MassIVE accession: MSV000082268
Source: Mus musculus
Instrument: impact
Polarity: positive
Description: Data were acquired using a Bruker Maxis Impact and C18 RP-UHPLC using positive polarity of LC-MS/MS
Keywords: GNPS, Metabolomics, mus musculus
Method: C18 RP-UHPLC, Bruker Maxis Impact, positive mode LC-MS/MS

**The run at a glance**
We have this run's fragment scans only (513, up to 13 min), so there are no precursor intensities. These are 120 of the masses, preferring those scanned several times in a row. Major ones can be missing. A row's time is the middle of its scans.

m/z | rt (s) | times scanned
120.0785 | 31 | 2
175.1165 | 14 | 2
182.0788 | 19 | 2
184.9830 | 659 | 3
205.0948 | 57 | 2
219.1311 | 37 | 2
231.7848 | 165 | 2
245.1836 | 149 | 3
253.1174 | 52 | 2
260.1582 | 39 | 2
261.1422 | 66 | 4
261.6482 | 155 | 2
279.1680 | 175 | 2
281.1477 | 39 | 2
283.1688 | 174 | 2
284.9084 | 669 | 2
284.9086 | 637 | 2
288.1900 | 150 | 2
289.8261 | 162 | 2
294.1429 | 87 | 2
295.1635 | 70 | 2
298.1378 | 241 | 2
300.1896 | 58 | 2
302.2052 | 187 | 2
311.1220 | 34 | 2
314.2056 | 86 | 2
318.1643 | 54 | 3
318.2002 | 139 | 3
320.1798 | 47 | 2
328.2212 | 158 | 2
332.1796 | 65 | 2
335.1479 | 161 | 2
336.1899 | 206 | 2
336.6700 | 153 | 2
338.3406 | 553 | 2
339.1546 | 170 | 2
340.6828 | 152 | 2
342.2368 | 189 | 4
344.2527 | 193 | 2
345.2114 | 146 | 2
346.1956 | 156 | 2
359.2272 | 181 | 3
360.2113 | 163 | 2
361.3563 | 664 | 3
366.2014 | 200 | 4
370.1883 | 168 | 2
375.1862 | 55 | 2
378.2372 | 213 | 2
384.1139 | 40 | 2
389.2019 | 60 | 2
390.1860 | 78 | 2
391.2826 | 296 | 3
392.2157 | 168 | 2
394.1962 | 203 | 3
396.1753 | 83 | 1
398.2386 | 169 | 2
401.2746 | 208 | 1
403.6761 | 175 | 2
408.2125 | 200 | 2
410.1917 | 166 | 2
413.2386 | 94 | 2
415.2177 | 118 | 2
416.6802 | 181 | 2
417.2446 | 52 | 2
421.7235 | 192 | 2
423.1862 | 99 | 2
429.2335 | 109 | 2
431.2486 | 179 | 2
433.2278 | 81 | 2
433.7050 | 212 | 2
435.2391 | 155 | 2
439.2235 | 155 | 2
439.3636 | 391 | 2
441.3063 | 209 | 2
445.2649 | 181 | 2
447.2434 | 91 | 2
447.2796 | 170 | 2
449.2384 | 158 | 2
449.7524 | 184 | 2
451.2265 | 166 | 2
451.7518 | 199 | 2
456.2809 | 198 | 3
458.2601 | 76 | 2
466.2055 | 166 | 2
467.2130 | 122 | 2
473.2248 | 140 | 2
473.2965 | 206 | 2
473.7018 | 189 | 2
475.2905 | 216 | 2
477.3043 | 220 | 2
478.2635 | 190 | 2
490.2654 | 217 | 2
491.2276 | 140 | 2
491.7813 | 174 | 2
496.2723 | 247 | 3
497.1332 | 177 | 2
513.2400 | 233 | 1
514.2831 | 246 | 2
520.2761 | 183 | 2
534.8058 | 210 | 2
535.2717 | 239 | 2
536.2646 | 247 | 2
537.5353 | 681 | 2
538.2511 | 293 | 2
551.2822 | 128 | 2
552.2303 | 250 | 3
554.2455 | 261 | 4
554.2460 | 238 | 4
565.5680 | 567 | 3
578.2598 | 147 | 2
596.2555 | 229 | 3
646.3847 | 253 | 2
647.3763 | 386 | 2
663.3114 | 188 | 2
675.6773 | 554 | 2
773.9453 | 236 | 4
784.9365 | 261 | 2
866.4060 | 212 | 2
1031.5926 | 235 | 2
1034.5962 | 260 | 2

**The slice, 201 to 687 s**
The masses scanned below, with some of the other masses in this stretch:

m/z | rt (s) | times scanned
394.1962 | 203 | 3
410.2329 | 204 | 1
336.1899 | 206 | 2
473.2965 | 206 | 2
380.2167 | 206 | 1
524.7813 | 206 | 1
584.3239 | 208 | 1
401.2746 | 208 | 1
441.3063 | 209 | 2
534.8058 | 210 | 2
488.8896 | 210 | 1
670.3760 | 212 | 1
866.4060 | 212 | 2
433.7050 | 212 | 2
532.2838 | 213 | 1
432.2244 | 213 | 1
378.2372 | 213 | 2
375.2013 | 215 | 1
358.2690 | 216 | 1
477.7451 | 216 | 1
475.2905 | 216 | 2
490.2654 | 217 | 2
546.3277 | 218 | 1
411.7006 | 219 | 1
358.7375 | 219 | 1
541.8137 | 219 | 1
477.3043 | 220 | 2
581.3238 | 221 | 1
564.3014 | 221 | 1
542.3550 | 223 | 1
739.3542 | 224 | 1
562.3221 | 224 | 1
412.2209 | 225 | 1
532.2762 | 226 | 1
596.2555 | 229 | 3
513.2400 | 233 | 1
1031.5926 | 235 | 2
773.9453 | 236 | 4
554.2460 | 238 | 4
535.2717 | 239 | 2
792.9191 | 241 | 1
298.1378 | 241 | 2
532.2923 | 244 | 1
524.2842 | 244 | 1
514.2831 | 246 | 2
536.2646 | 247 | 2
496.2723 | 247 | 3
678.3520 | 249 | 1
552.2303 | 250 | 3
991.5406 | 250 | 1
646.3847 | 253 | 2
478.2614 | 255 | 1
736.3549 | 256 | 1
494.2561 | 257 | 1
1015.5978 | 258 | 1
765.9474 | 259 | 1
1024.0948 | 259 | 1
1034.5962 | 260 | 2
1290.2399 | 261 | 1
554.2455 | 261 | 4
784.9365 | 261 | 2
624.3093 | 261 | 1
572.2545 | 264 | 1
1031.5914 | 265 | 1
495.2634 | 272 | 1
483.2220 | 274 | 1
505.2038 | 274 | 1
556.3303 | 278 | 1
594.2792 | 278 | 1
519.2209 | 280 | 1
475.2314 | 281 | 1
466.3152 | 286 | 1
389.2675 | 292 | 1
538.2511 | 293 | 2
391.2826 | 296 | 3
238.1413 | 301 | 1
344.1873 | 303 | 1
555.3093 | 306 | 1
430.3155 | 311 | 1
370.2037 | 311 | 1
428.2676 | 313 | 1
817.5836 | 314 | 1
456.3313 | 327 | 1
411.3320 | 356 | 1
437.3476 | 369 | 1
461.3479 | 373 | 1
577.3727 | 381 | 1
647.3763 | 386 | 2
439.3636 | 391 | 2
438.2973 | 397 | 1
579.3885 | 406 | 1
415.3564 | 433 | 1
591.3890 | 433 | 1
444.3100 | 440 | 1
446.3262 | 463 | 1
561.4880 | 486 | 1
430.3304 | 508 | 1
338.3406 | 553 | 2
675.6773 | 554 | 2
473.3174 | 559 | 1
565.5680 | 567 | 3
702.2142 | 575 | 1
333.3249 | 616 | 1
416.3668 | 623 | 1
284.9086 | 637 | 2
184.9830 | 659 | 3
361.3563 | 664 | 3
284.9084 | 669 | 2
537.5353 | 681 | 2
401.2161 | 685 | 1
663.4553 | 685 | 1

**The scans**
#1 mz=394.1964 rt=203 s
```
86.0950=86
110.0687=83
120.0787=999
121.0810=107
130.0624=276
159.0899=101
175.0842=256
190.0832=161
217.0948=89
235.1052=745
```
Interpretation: Ion C19H28N3O6+, likely [M+H]+ of C19H27N3O6; structure open. (p = 0.97). Likely class: Polypeptides.
Peaks: 235.1052 = C12H15N2O3+ | 217.0948 = C12H13N2O2+ | 190.0832 = C11H12NO2+ | 175.0842 = C10H11N2O+ | 159.0899 = C10H11N2+ | 86.0950 = C5H12N+
Candidates for C19H27N3O6 [M+H]+, with the chance of each: Asp-Phe-Ile, CCC(C)C(NC(=O)C(Cc1ccccc1)NC(=O)C(N)CC(=O)O)C(=O)O (0.08) | Asp-Phe-Leu, CC(C)CC(NC(=O)C(Cc1ccccc1)NC(=O)C(N)CC(=O)O)C(=O)O (0.06) | not listed (0.86)

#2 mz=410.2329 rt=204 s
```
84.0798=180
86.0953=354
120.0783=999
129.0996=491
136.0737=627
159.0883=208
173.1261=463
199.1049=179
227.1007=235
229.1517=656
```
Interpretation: Low-mass fragments fit 86.0953 C5H12N+, 84.0798 C5H10N+. Often a marker: 86.0953 (leucine or isoleucine immonium), 84.0798 (lysine or pipecolate immonium); isomers are possible. Formula: undetermined. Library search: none.

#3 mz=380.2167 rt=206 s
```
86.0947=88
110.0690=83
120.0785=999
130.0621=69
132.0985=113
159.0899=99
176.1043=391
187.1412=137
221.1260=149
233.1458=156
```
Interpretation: Tentatively Phe-Leu-Thr, CC(C)CC(NC(=O)C(N)Cc1ccccc1)C(=O)NC(C(=O)O)C(C)O or a related isomer (C19H29N3O5, [M+H]+). (p = 0.52).
Peaks: 233.1458 = C10H21N2O4+ | 221.1260 = C12H17N2O2+ | 187.1412 = C9H19N2O2+ | 176.1043 = C11H14NO+ | 159.0899 = C10H11N2+ | 110.0690 = C5H8N3+ | 86.0947 = C5H12N+

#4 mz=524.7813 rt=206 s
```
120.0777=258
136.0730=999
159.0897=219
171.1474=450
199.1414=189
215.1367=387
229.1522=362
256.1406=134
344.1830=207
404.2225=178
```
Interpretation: Low-mass fragments fit 159.0897 C10H11N2+. Often a marker: 159.0897 (tryptophan immonium); isomers are possible. Formula: undetermined. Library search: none.

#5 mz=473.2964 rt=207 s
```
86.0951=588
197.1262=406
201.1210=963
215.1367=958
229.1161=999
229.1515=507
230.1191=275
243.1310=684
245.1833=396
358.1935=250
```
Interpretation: Ion C22H41N4O7+, likely [M+H]+ of C22H40N4O7; structure open. (p = 0.95).
Peaks: 358.1935 = C16H28N3O6+ | 245.1833 = C12H25N2O3+ | 243.1310 = C11H19N2O4+ | 229.1515 = C11H21N2O3+ | 229.1161 = C10H17N2O4+ | 215.1367 = C10H19N2O3+ | 201.1210 = C9H17N2O3+ | 197.1262 = C10H17N2O2+ | 86.0951 = C5H12N+

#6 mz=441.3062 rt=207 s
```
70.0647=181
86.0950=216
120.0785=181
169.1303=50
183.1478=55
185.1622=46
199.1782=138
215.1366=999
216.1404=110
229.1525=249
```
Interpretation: Ion C22H41N4O5+, likely [M+H]+ of C22H40N4O5; structure open. (p = 0.95). Likely class: Polypeptides.
Peaks: 229.1525 = C11H21N2O3+ | 215.1366 = C10H19N2O3+ | 199.1782 = C11H23N2O+ | 185.1622 = C10H21N2O+ | 183.1478 = C10H19N2O+ | 86.0950 = C5H12N+ | 70.0647 = C4H8N+
Candidates for C22H40N4O5 [M+H]+, with the chance of each: CCC(C)C(NC(=O)C(N)CC(C)C)C(=O)N1CCCC1C(=O)NC(C(=O)O)C(C)C (in silico) (0.04) | CC(C)CC(N)C(=O)NC(CC(C)C)C(=O)N1CCCC1C(=O)NC(C(=O)O)C(C)C (in silico) (0.03) | CCC(C)C(N)C(=O)NC(C(=O)N1CCCC1C(=O)NC(C(=O)O)C(C)C)C(C)CC (in silico) (0.03) | not listed (0.90)

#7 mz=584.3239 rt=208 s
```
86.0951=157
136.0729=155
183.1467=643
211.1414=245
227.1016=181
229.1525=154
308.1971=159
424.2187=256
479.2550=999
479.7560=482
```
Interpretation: Low-mass fragments fit 86.0951 C5H12N+. Often a marker: 86.0951 (leucine or isoleucine immonium); isomers are possible. Formula: undetermined. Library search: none.

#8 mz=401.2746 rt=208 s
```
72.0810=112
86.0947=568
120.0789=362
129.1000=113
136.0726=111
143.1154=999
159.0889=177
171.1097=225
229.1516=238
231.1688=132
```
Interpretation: Ion C19H37N4O5+, likely [M+H]+ of C19H36N4O5; structure open. (p = 0.95).
Peaks: 231.1688 = C11H23N2O3+ | 229.1516 = C11H21N2O3+ | 171.1097 = C8H15N2O2+ | 159.0889 = C10H11N2+ | 143.1154 = C7H15N2O+ | 129.1000 = C6H13N2O+ | 86.0947 = C5H12N+ | 72.0810 = C4H10N+
Candidates for C19H36N4O5 [M+H]+, with the chance of each: CC(C)CC(NC(=O)C(NC(=O)C(CC(C)C)NC(=O)CN)C(C)C)C(=O)O (in silico) (0.07) | CCC(C)C(NC(=O)C(NC(=O)C(CC(C)C)NC(=O)CN)C(C)C)C(=O)O (in silico) (0.03) | not listed (0.90)

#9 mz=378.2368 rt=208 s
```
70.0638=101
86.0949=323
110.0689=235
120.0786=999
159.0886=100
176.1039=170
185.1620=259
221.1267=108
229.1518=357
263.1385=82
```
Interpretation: Tentatively Ile-Phe-Val, CCC(C)C(N)C(=O)NC(Cc1ccccc1)C(=O)NC(C(=O)O)C(C)C or a related isomer (C20H31N3O4, [M+H]+). (p = 0.51).
Peaks: 229.1518 = C11H21N2O3+ | 221.1267 = C12H17N2O2+ | 185.1620 = C10H21N2O+ | 176.1039 = C11H14NO+ | 110.0689 = C5H8N3+ | 86.0949 = C5H12N+ | 70.0638 = C4H8N+

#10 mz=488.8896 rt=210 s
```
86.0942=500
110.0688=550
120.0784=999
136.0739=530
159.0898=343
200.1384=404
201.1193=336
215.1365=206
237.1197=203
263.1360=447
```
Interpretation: Low-mass fragments fit 159.0898 C10H11N2+. Often a marker: 159.0898 (tryptophan immonium); isomers are possible. Formula: undetermined. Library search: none.

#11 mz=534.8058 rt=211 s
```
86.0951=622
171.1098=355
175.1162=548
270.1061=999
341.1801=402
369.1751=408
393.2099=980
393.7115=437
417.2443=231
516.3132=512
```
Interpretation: Low-mass fragments fit 86.0951 C5H12N+. Often a marker: 86.0951 (leucine or isoleucine immonium); isomers are possible. Formula: undetermined. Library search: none.

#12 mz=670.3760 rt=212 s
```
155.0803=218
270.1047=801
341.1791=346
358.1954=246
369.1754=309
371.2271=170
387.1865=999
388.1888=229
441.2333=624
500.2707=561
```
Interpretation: Formula: undetermined. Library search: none.

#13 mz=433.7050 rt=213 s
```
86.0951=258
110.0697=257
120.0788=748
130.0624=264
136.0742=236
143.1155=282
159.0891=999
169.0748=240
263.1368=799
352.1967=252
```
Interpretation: Low-mass fragments fit 86.0951 C5H12N+. Often a marker: 86.0951 (leucine or isoleucine immonium); isomers are possible. Formula: undetermined. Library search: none.

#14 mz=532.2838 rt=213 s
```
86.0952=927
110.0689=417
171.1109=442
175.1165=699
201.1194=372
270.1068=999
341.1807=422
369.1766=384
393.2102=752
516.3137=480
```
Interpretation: Low-mass fragments fit 86.0952 C5H12N+. Often a marker: 86.0952 (leucine or isoleucine immonium); isomers are possible. Formula: undetermined. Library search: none.

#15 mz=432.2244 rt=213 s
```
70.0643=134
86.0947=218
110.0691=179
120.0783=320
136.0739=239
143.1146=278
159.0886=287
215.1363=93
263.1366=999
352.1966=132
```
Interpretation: Ion C21H30N5O5+, likely [M+H]+ of C21H29N5O5; structure open. This scan alone may not settle the call. (p = 0.73).
Peaks: 263.1366 = C14H19N2O3+ | 215.1363 = C10H19N2O3+ | 110.0691 = C5H8N3+ | 86.0947 = C5H12N+ | 70.0643 = C4H8N+

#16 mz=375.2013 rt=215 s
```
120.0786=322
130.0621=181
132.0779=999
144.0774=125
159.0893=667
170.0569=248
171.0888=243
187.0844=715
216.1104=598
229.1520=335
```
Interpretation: Tentatively CCC(C)C(NC(=O)C(Cc1c[nH]c2ccccc12)NC(=O)CN)C(=O)O or a related isomer (C19H26N4O4, [M+H]+). (p = 0.51).
Peaks: 229.1520 = C11H21N2O3+ | 216.1104 = C12H14N3O+ | 187.0844 = C11H11N2O+ | 171.0888 = C11H11N2+ | 159.0893 = C10H11N2+
Candidates for C19H26N4O4 [M+H]+, with the chance of each: CCC(C)C(NC(=O)C(Cc1c[nH]c2ccccc12)NC(=O)CN)C(=O)O (0.14) | CC(C)CC(NC(=O)C(Cc1c[nH]c2ccccc12)NC(=O)CN)C(=O)O (0.14) | not listed (0.72)

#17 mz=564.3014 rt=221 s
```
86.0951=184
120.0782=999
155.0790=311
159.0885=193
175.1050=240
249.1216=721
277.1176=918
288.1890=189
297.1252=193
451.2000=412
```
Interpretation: Ion C27H42N5O8+, likely [M+H]+ of C27H41N5O8; structure open. (p = 0.93). Likely class: Polypeptides.
Peaks: 451.2000 = C22H31N2O8+ | 288.1890 = C13H26N3O4+ | 249.1216 = C13H17N2O3+ | 175.1050 = C7H15N2O3+ | 155.0790 = C7H11N2O2+ | 86.0951 = C5H12N+
Candidates for C27H41N5O8 [M+H]+, with the chance of each: CC(C)CC(NC(=O)C(CCC(=O)O)NC(=O)C(N)Cc1ccccc1)C(=O)NCC(=O)NC(C(=O)O)C(C)C (in silico) (0.12) | not listed (0.88)

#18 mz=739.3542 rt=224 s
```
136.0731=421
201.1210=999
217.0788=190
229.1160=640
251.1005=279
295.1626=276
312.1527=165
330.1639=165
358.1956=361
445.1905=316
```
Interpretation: Ion C33H51N6O13+, likely [M+H]+ of C33H50N6O13; structure open. (p = 0.96).
Peaks: 312.1527 = C14H22N3O5+ | 217.0788 = C8H13N2O5+ | 201.1210 = C9H17N2O3+

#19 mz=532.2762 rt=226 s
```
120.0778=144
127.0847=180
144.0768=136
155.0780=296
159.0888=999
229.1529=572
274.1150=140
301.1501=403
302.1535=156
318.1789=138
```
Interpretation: Ion C26H38N5O7+, likely [M+H]+ of C26H37N5O7; structure open. (p = 0.84). Likely class: Polypeptides. This scan alone may not settle the call.
Peaks: 318.1789 = C17H24N3O3+ | 274.1150 = C14H16N3O3+ | 229.1529 = C11H21N2O3+ | 159.0888 = C10H11N2+ | 155.0780 = C5H9N5O+• | 127.0847 = C6H11N2O+

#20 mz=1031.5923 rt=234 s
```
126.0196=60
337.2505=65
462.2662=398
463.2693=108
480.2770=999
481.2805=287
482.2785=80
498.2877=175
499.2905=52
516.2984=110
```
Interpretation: Ion formula C52H91N2O14S2+; adduct and structure open. (p = 1.00) Likely class: Steroids and steroid derivatives.

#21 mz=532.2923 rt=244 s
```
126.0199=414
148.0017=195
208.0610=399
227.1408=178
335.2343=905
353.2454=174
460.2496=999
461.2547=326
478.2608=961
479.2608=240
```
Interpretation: Ion C26H46NO8S+, likely [M+H]+ of C26H45NO8S; structure open. (p = 0.96). Likely class: Steroids and steroid derivatives.
Peaks: 479.2608 = C23H43O8S+ loss of C3H3N | 478.2608 = C26H40NO5S+ loss of 3 H2O | 460.2496 = C26H38NO4S+ | 227.1408 = C16H19O+ | 208.0610 = C7H14NO4S+ | 126.0199 = C2H8NO3S+
Candidates for C26H45NO8S [M+H]+, with the chance of each: CC(CCC(=O)NCCS(=O)(=O)O)C1CCC2C3C(O)CC4C(O)C(O)CCC4(C)C3CC(O)C12C (0.05) | CC(CCC(=O)NCCS(=O)(=O)O)C1CCC2C3C(O)C(O)C4CC(O)CCC4(C)C3CC(O)C12C (in silico) (0.04) | CC(CCC(=O)NCCS(=O)(=O)O)C1CCC2(O)C3C(O)CC4CC(O)CC(O)C4(C)C3CCC12C (0.04) | not listed (0.87)

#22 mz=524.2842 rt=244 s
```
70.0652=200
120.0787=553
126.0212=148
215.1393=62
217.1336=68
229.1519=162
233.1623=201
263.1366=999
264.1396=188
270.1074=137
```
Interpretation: Low-mass fragments fit 70.0652 C4H8N+. Often a marker: 70.0652 (proline immonium); isomers are possible. Formula: undetermined. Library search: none.

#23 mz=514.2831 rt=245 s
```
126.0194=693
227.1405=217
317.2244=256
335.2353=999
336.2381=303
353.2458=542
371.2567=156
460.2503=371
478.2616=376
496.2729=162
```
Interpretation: Appears at about the same time as scan 21, and together they fit one molecule, C26H45NO8S, as [M+H]+ there and [M+H-H2O]+ here. Going by this scan only: Likely 7-oxo-taurodeoxycholate, CC(CCC(=O)NCCS(=O)(=O)O)C1CCC2C3C(=O)CC4CC(O)CCC4(C)C3CC(O)C12C (C26H43NO7S, [M+H]+). (p = 0.70). Likely class: Steroids and steroid derivatives.
Peaks: 460.2503 = C26H38NO4S+ loss of 3 H2O | 227.1405 = C16H19O+ | 126.0194 = C2H8NO3S+
Candidates for C26H43NO7S [M+H]+, with the chance of each: 7-oxo-taurodeoxycholate, CC(CCC(=O)NCCS(=O)(=O)O)C1CCC2C3C(=O)CC4CC(O)CCC4(C)C3CC(O)C12C (0.70) | not listed (0.30)

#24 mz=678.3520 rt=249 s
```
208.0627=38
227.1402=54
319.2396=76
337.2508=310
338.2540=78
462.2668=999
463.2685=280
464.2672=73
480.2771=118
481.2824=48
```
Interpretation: Ion C32H56NO12S+, likely [M+H]+ of C32H55NO12S; structure open. (p = 0.95).
Peaks: 480.2771 = C22H42NO10+ | 462.2668 = C22H40NO9+ | 227.1402 = C16H19O+
Candidates for C32H55NO12S [M+H]+, with the chance of each: CC(CCC(=O)NCCS(=O)(=O)O)C1CCC2C3C(O)CC4CC(OC5OC(CO)C(O)C(O)C5O)CCC4(C)C3CC(O)C12C (0.43) | not listed (0.57)

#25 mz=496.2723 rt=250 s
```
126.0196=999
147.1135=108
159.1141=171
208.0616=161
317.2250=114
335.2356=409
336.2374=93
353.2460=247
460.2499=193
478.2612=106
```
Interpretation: Elutes with scan 23, and together they fit one molecule, C26H43NO7S, as [M+H]+ there and [M+H-H2O]+ here. The ion is then C26H42NO6S+.
Peaks: 460.2499 = C26H38NO4S+ loss of 2 H2O | 208.0616 = C7H14NO4S+ | 159.1141 = C12H15+ | 126.0196 = C2H8NO3S+

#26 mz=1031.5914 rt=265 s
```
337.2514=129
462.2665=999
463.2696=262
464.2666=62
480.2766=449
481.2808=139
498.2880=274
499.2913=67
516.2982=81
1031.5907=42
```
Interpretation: Ion formula C52H91N2O14S2+; adduct and structure open. (p = 1.00) Likely class: Steroids and steroid derivatives.

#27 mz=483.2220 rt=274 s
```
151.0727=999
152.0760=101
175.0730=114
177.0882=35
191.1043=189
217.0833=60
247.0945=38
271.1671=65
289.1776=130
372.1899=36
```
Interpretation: Ion C24H35O10+, likely [M+H]+ of C24H34O10; structure open. (p = 0.92).
Peaks: 289.1776 = C18H25O3+ | 271.1671 = C18H23O2+ | 217.0833 = C13H13O3+ | 191.1043 = C12H15O2+ | 175.0730 = C11H11O2+ | 151.0727 = C9H11O2+

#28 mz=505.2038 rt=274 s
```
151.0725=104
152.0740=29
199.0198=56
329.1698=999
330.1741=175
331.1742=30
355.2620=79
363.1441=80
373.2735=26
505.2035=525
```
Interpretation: Appears at about the same time as scan 27, and together they fit one molecule, C24H34O10, as [M+H]+ there and [M+Na]+ here. So this ion is probably C24H34NaO10+.
Peaks: 505.2035 = C24H34NaO10+ (precursor) | 329.1698 = C18H26NaO4+ | 199.0198 = C6H8NaO6+

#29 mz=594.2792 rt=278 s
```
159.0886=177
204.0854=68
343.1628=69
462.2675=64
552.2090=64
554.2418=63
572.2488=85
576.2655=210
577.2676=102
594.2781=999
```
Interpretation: Losses from the precursor: H2O to 576.2655. Tentative formulas, best first: C28H46NNaO9P+, score 0.33. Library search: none.

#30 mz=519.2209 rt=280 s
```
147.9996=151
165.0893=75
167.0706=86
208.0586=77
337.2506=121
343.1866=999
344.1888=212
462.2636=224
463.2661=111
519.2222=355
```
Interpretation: Ion C25H36NaO10+, likely [M+Na]+ of C25H36O10; structure open. (p = 0.76).
Peaks: 165.0893 = C10H13O2+
Candidates for C25H36O10 [M+Na]+, with the chance of each: alpha-CMBHC glucuronide, Cc1c(C)c2c(c(C)c1OC1OC(C(=O)O)C(O)C(O)C1O)CCC(C)(CCCC(C)C(=O)O)O2 (0.08) | Atractyligenin 2-glucuronide, C=C1C2CCC3C4(C)CC(OC5OC(C(=O)O)C(O)C(O)C5O)CC(C(=O)O)C4CCC3(C2)C1O (0.05) | not listed (0.87)

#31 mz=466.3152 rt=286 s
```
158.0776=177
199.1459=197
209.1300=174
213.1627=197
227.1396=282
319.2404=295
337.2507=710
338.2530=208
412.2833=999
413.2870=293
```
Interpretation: Formula C26H43NO6, ion [M+H]+. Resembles glycocholic acid (CC(CCC(=O)NCC(=O)O)C1CCC2C3C(O)CC4CC(O)CCC4(C)C3CC(O)C12C) but not peak for peak; possibly an isomer. Could also be glycohyocholic acid (CC(CCC(=O)NCC(=O)O)C1CCC2C3C(O)C(O)C4CC(O)CCC4(C)C3CCC12C). Compound class: Steroids and steroid derivatives.
Peaks: 412.2833 = C26H38NO3+ loss of 3 H2O | 337.2507 = C24H33O+ | 319.2404 = C24H31+ | 227.1396 = C16H19O+ | 213.1627 = C16H21+ | 209.1300 = C16H17+ | 199.1459 = C15H19+

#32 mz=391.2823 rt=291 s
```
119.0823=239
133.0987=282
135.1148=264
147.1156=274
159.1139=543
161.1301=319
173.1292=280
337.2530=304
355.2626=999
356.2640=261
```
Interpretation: Ion C24H39O4+, likely [M+H]+ of C24H38O4; structure open. (p = 0.80). Likely class: Steroids and steroid derivatives.
Peaks: 161.1301 = C12H17+ | 159.1139 = C12H15+ | 147.1156 = C11H15+ | 135.1148 = C10H15+ | 133.0987 = C10H13+
Candidates, with the chance of each: CC(CCC(=O)O)C1CCC2C3CC(=O)C4CC(O)CCC4(C)C3CCC12C as [M+H]+ (0.16) | 3beta,7beta-Dihydroxychol-5-en-24-oic Acid, CC(CCC(=O)O)C1CCC2C3C(O)C=C4CC(O)CCC4(C)C3CCC12C as [M+H]+ (0.06) | Muricholic acid, CC(CCC(=O)O)C1CCC2C3C(O)C(O)C4CC(O)CCC4(C)C3CCC12C as [M+H-H2O]+ (0.04) | 12alpha-hydroxy-3-oxo-5beta-cholan-24-oate, CC(CCC(=O)O)C1CCC2C3CCC4CC(=O)CCC4(C)C3CC(O)C12C as [M+H]+ (0.04) | not listed (0.70)

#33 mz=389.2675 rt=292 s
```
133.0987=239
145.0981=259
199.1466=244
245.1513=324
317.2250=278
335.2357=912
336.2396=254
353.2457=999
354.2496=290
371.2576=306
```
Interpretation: Ion formula C24H37O4+; adduct and structure open. (p = 1.00).
Peaks: 353.2457 = C24H33O2+ loss of 2 H2O | 335.2357 = C24H31O+ loss of 3 H2O | 317.2250 = C24H29+ | 245.1513 = C16H21O2+ | 199.1466 = C15H19+ | 133.0987 = C10H13+

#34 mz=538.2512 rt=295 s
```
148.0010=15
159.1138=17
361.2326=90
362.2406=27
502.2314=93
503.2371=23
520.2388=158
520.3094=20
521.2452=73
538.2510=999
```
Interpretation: Losses from the precursor: H2O to 520.2388. Tentative formulas, best first: C26H42ClNNaO7+, score 0.25; C29H36N3O7+, score 0.14. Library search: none.

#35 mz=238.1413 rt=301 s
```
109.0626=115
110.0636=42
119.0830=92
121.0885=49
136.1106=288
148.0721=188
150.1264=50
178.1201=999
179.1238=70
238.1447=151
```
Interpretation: Ion C13H20NO3+, likely [M+H]+ of C13H19NO3; structure open. (p = 0.85).
Peaks: 178.1201 = C11H16NO+ loss of C2H4O2 | 150.1264 = C10H16N+ loss of C3H4O3 | 136.1106 = C9H14N+ | 119.0830 = C9H11+ | 109.0626 = C7H9O+

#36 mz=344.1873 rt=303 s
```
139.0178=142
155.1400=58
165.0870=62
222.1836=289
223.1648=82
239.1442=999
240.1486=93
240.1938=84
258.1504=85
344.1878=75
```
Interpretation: Ion formula probably C17H30NO4S+. (p = 0.57).
Peaks: 344.1878 = C17H30NO4S+ (precursor) | 258.1504 = C13H24NO2S+ loss of C4H6O2 | 240.1938 = C14H26NO2+ | 239.1442 = C14H23OS+ | 222.1836 = C14H24NO+

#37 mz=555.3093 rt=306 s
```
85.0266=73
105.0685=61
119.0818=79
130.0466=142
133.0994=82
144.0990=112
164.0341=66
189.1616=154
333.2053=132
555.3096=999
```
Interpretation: Low-mass fragments fit 133.0994 C10H13+, 105.0685 C8H9+. Formula: undetermined. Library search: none.

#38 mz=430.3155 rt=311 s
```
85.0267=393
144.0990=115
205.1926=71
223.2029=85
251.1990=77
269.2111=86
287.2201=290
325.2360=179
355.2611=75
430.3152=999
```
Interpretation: CAR 16:1;O2, C23H43NO6, [M+H]+; acylcarnitine by its class-specific fragments. The places of the oxygens and of any double bond are not determined.
Peaks: 430.3152 = C23H44NO6+ (precursor) | 287.2201 = C16H31O4+ | 251.1990 = C16H27O2+ | 223.2029 = C15H27O+ | 205.1926 = C15H25+ | 85.0267 = C4H5O2+

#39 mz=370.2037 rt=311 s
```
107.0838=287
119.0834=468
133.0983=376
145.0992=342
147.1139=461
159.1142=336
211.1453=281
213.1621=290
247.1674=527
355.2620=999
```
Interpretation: Low-mass fragments fit 145.0992 C11H13+. Formula: undetermined. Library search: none.

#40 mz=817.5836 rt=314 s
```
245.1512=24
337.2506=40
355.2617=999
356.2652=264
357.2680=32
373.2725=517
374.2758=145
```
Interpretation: Ion formula C48H81O10+; adduct and structure open. (p = 1.00). Likely class: Steroids and steroid derivatives.
Peaks: 373.2725 = C24H37O3+ | 355.2617 = C24H35O2+

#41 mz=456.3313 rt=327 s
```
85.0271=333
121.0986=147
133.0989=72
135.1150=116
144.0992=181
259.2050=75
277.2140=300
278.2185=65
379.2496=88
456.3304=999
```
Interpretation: Lipid: CAR 18:2;O2 (C25H45NO6, [M+H]+). The places of the oxygens and of any double bond are not determined.
Peaks: 456.3304 = C25H46NO6+ (precursor) | 277.2140 = C18H29O2+ | 144.0992 = C7H14NO2+ | 135.1150 = C10H15+ | 133.0989 = C10H13+ | 121.0986 = C9H13+ | 85.0271 = C4H5O2+

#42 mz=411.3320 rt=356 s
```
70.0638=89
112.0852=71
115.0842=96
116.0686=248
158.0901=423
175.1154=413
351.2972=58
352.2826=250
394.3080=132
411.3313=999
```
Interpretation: A weak lead: FA 16:1 amide of arginine, C22H42N4O3, [M+H]+. (p = 0.63).
Peaks: 411.3313 = C22H43N4O3+ (precursor) | 352.2826 = C21H38NO3+ loss of CH5N3 | 351.2972 = C21H39N2O2+ loss of CH4N2O | 158.0901 = C6H12N3O2+ | 116.0686 = C5H10NO2+ | 115.0842 = C5H11N2O+ | 112.0852 = C5H10N3+ | 70.0638 = C4H8N+

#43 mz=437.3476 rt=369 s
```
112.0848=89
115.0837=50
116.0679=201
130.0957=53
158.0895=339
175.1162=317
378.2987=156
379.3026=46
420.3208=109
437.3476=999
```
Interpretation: A weak lead: FA 18:2 amide of arginine, C24H44N4O3, [M+H]+. (p = 0.51).
Peaks: 437.3476 = C24H45N4O3+ (precursor) | 420.3208 = C24H42N3O3+ loss of NH3 | 378.2987 = C23H40NO3+ loss of CH5N3 | 175.1162 = C6H15N4O2+ | 158.0895 = C6H12N3O2+ | 130.0957 = C5H12N3O+ | 112.0848 = C5H10N3+

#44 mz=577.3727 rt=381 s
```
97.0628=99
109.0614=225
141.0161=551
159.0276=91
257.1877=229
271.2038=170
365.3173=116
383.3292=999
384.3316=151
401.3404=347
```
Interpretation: Ion C33H53O8+, likely [M+H]+ of C33H52O8; structure open. (p = 0.84). Likely class: Steroids and steroid derivatives.
Peaks: 383.3292 = C27H43O+ | 365.3173 = C27H41+ | 271.2038 = C19H27O+ | 257.1877 = C18H25O+ | 159.0276 = C6H7O5+ | 141.0161 = C6H5O4+ | 97.0628 = C6H9O+

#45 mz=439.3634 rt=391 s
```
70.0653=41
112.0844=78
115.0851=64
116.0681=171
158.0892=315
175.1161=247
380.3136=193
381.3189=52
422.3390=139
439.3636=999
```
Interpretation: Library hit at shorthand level: FA 18:1 amide of arginine | C24H46N4O3 | [M+H]+. (N-acyl amide).
Peaks: 439.3636 = C24H47N4O3+ (precursor) | 380.3136 = C23H42NO3+ loss of CH5N3 | 175.1161 = C6H15N4O2+ | 115.0851 = C5H11N2O+ | 112.0844 = C5H10N3+

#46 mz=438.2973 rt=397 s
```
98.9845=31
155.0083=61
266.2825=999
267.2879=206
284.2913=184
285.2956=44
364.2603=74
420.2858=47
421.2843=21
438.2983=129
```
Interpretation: [M+H]+ of LPE O-16:1, C21H44NO6P; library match, given at the level the spectrum supports.
Peaks: 438.2983 = C21H45NO6P+ (precursor) | 420.2858 = C21H43NO5P+ loss of H2O | 284.2913 = C18H38NO+ | 266.2825 = C18H36N+ | 155.0083 = C3H8O5P+

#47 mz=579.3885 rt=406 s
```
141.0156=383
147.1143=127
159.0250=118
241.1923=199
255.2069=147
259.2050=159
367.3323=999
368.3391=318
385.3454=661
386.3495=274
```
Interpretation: Ion formula C33H55O8+; adduct and structure open. (p = 0.99). Likely class: Steroids and steroid derivatives.
Peaks: 385.3454 = C27H45O+ | 368.3391 = C27H44+• | 367.3323 = C27H43+ | 255.2069 = C19H27+ | 241.1923 = C18H25+ | 147.1143 = C11H15+ | 141.0156 = C6H5O4+

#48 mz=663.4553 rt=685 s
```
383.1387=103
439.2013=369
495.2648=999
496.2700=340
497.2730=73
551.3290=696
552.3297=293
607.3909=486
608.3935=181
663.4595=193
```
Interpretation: Likely Tris(2,4-di-tert-butylphenyl)phosphate, CC(C)(C)c1ccc(OP(=O)(Oc2ccc(C(C)(C)C)cc2C(C)(C)C)Oc2ccc(C(C)(C)C)cc2C(C)(C)C)c(C(C)(C)C)c1 (C42H63O4P, [M+H]+).

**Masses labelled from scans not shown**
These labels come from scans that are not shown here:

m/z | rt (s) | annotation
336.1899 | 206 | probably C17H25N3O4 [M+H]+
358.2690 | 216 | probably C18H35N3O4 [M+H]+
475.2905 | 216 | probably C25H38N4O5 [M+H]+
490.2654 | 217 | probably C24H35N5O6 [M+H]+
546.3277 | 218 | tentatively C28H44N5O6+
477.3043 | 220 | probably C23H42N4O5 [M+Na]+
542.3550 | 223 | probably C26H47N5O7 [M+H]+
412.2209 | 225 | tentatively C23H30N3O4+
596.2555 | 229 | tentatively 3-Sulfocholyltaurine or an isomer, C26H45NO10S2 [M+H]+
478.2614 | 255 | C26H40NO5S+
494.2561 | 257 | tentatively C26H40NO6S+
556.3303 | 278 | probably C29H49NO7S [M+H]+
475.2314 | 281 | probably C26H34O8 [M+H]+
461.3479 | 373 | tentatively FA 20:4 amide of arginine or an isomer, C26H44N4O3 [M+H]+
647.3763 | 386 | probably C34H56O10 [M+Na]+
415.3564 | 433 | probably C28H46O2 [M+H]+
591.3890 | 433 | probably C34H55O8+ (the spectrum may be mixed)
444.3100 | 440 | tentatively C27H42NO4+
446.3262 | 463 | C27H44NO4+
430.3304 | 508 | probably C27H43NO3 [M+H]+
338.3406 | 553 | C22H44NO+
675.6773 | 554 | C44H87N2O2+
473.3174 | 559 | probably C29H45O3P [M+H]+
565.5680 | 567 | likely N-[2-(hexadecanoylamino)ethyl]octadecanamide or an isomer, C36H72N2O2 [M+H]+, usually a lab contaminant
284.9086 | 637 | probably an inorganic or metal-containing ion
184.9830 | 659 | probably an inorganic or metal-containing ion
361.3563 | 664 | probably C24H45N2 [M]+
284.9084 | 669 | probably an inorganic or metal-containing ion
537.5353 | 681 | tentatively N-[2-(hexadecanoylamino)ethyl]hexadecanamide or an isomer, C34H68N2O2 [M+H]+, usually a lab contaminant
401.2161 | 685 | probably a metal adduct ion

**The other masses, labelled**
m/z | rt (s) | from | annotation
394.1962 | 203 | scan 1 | probably C19H27N3O6 [M+H]+
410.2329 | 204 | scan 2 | unknown
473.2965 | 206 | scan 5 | probably C22H40N4O7 [M+H]+
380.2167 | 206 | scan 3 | tentatively Phe-Leu-Thr or an isomer, C19H29N3O5 [M+H]+
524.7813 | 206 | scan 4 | unknown
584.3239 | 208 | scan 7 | unknown
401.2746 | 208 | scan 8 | probably C19H36N4O5 [M+H]+
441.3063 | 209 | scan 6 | probably C22H40N4O5 [M+H]+
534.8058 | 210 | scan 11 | unknown
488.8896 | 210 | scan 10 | unknown
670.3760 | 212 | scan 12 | unknown
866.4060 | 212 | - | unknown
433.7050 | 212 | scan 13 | unknown
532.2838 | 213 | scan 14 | unknown
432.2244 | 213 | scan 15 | probably C21H29N5O5 [M+H]+
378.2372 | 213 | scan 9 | tentatively Ile-Phe-Val or an isomer, C20H31N3O4 [M+H]+
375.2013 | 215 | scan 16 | tentatively CCC(C)C(NC(=O)C(Cc1c[nH]c2ccccc12)NC(=O)CN)C(=O)O or an isomer, C19H26N4O4 [M+H]+
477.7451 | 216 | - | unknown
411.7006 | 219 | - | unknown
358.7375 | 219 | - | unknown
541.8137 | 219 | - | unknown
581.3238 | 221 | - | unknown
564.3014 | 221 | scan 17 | probably C27H41N5O8 [M+H]+
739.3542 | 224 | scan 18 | probably C33H50N6O13 [M+H]+
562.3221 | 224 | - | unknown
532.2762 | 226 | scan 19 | probably C26H37N5O7 [M+H]+
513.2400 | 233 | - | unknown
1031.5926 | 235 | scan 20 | C52H91N2O14S2+
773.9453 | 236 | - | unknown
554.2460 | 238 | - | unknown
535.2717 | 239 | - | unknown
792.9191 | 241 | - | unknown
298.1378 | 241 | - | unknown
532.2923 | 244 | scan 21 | probably C26H45NO8S [M+H]+
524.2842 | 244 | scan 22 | unknown
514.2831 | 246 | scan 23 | likely 7-oxo-taurodeoxycholate, C26H43NO7S [M+H]+
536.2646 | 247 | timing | probably [M+Na]+ of the molecule that gives 514.2831 (likely 7-oxo-taurodeoxycholate)
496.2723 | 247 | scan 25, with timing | probably [M+H-H2O]+ of the molecule that gives 514.2831 (likely 7-oxo-taurodeoxycholate)
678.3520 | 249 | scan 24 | probably C32H55NO12S [M+H]+
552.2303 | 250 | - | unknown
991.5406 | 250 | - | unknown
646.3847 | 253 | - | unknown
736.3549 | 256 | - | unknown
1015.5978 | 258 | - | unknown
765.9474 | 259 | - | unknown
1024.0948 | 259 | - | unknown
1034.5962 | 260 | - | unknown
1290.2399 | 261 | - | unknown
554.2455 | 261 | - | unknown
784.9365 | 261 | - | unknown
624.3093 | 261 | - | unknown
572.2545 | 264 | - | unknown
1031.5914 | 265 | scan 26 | C52H91N2O14S2+
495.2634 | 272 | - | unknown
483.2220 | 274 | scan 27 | probably C24H34O10 [M+H]+
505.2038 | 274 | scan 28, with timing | probably [M+Na]+ of the molecule that gives 483.2220 (C24H34O10)
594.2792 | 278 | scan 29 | unknown
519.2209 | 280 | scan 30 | probably C25H36O10 [M+Na]+
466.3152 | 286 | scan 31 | tentatively glycocholic acid or an isomer, C26H43NO6 [M+H]+
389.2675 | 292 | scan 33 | C24H37O4+
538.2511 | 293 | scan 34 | unknown
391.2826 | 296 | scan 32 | probably C24H38O4 [M+H]+
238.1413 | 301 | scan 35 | probably C13H19NO3 [M+H]+
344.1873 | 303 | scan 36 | tentatively C17H30NO4S+
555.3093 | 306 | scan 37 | unknown
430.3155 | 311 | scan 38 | CAR 16:1;O2, C23H43NO6 [M+H]+
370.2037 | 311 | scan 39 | unknown
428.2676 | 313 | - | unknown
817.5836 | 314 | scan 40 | C48H81O10+
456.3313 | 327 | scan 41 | CAR 18:2;O2, C25H45NO6 [M+H]+
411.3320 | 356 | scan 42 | tentatively FA 16:1 amide of arginine, C22H42N4O3 [M+H]+
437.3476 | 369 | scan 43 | tentatively FA 18:2 amide of arginine, C24H44N4O3 [M+H]+
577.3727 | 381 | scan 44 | probably C33H52O8 [M+H]+
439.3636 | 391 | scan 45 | putatively FA 18:1 amide of arginine, C24H46N4O3 [M+H]+
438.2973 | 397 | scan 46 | putatively LPE O-16:1, C21H44NO6P [M+H]+
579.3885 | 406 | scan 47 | C33H55O8+
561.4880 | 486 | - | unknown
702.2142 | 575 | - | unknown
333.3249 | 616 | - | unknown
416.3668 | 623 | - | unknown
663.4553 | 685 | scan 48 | likely Tris(2,4-di-tert-butylphenyl)phosphate, C42H63O4P [M+H]+, usually a lab contaminant

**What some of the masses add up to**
- At 246 s, 3 masses probably come from one molecule, likely 7-oxo-taurodeoxycholate (C26H43NO7S): 514.2831 [M+H]+, 536.2646 [M+Na]+ and 496.2723 [M+H-H2O]+.
- At 274 s, 2 masses probably come from one molecule, C24H34O10: 483.2220 [M+H]+ and 505.2038 [M+Na]+.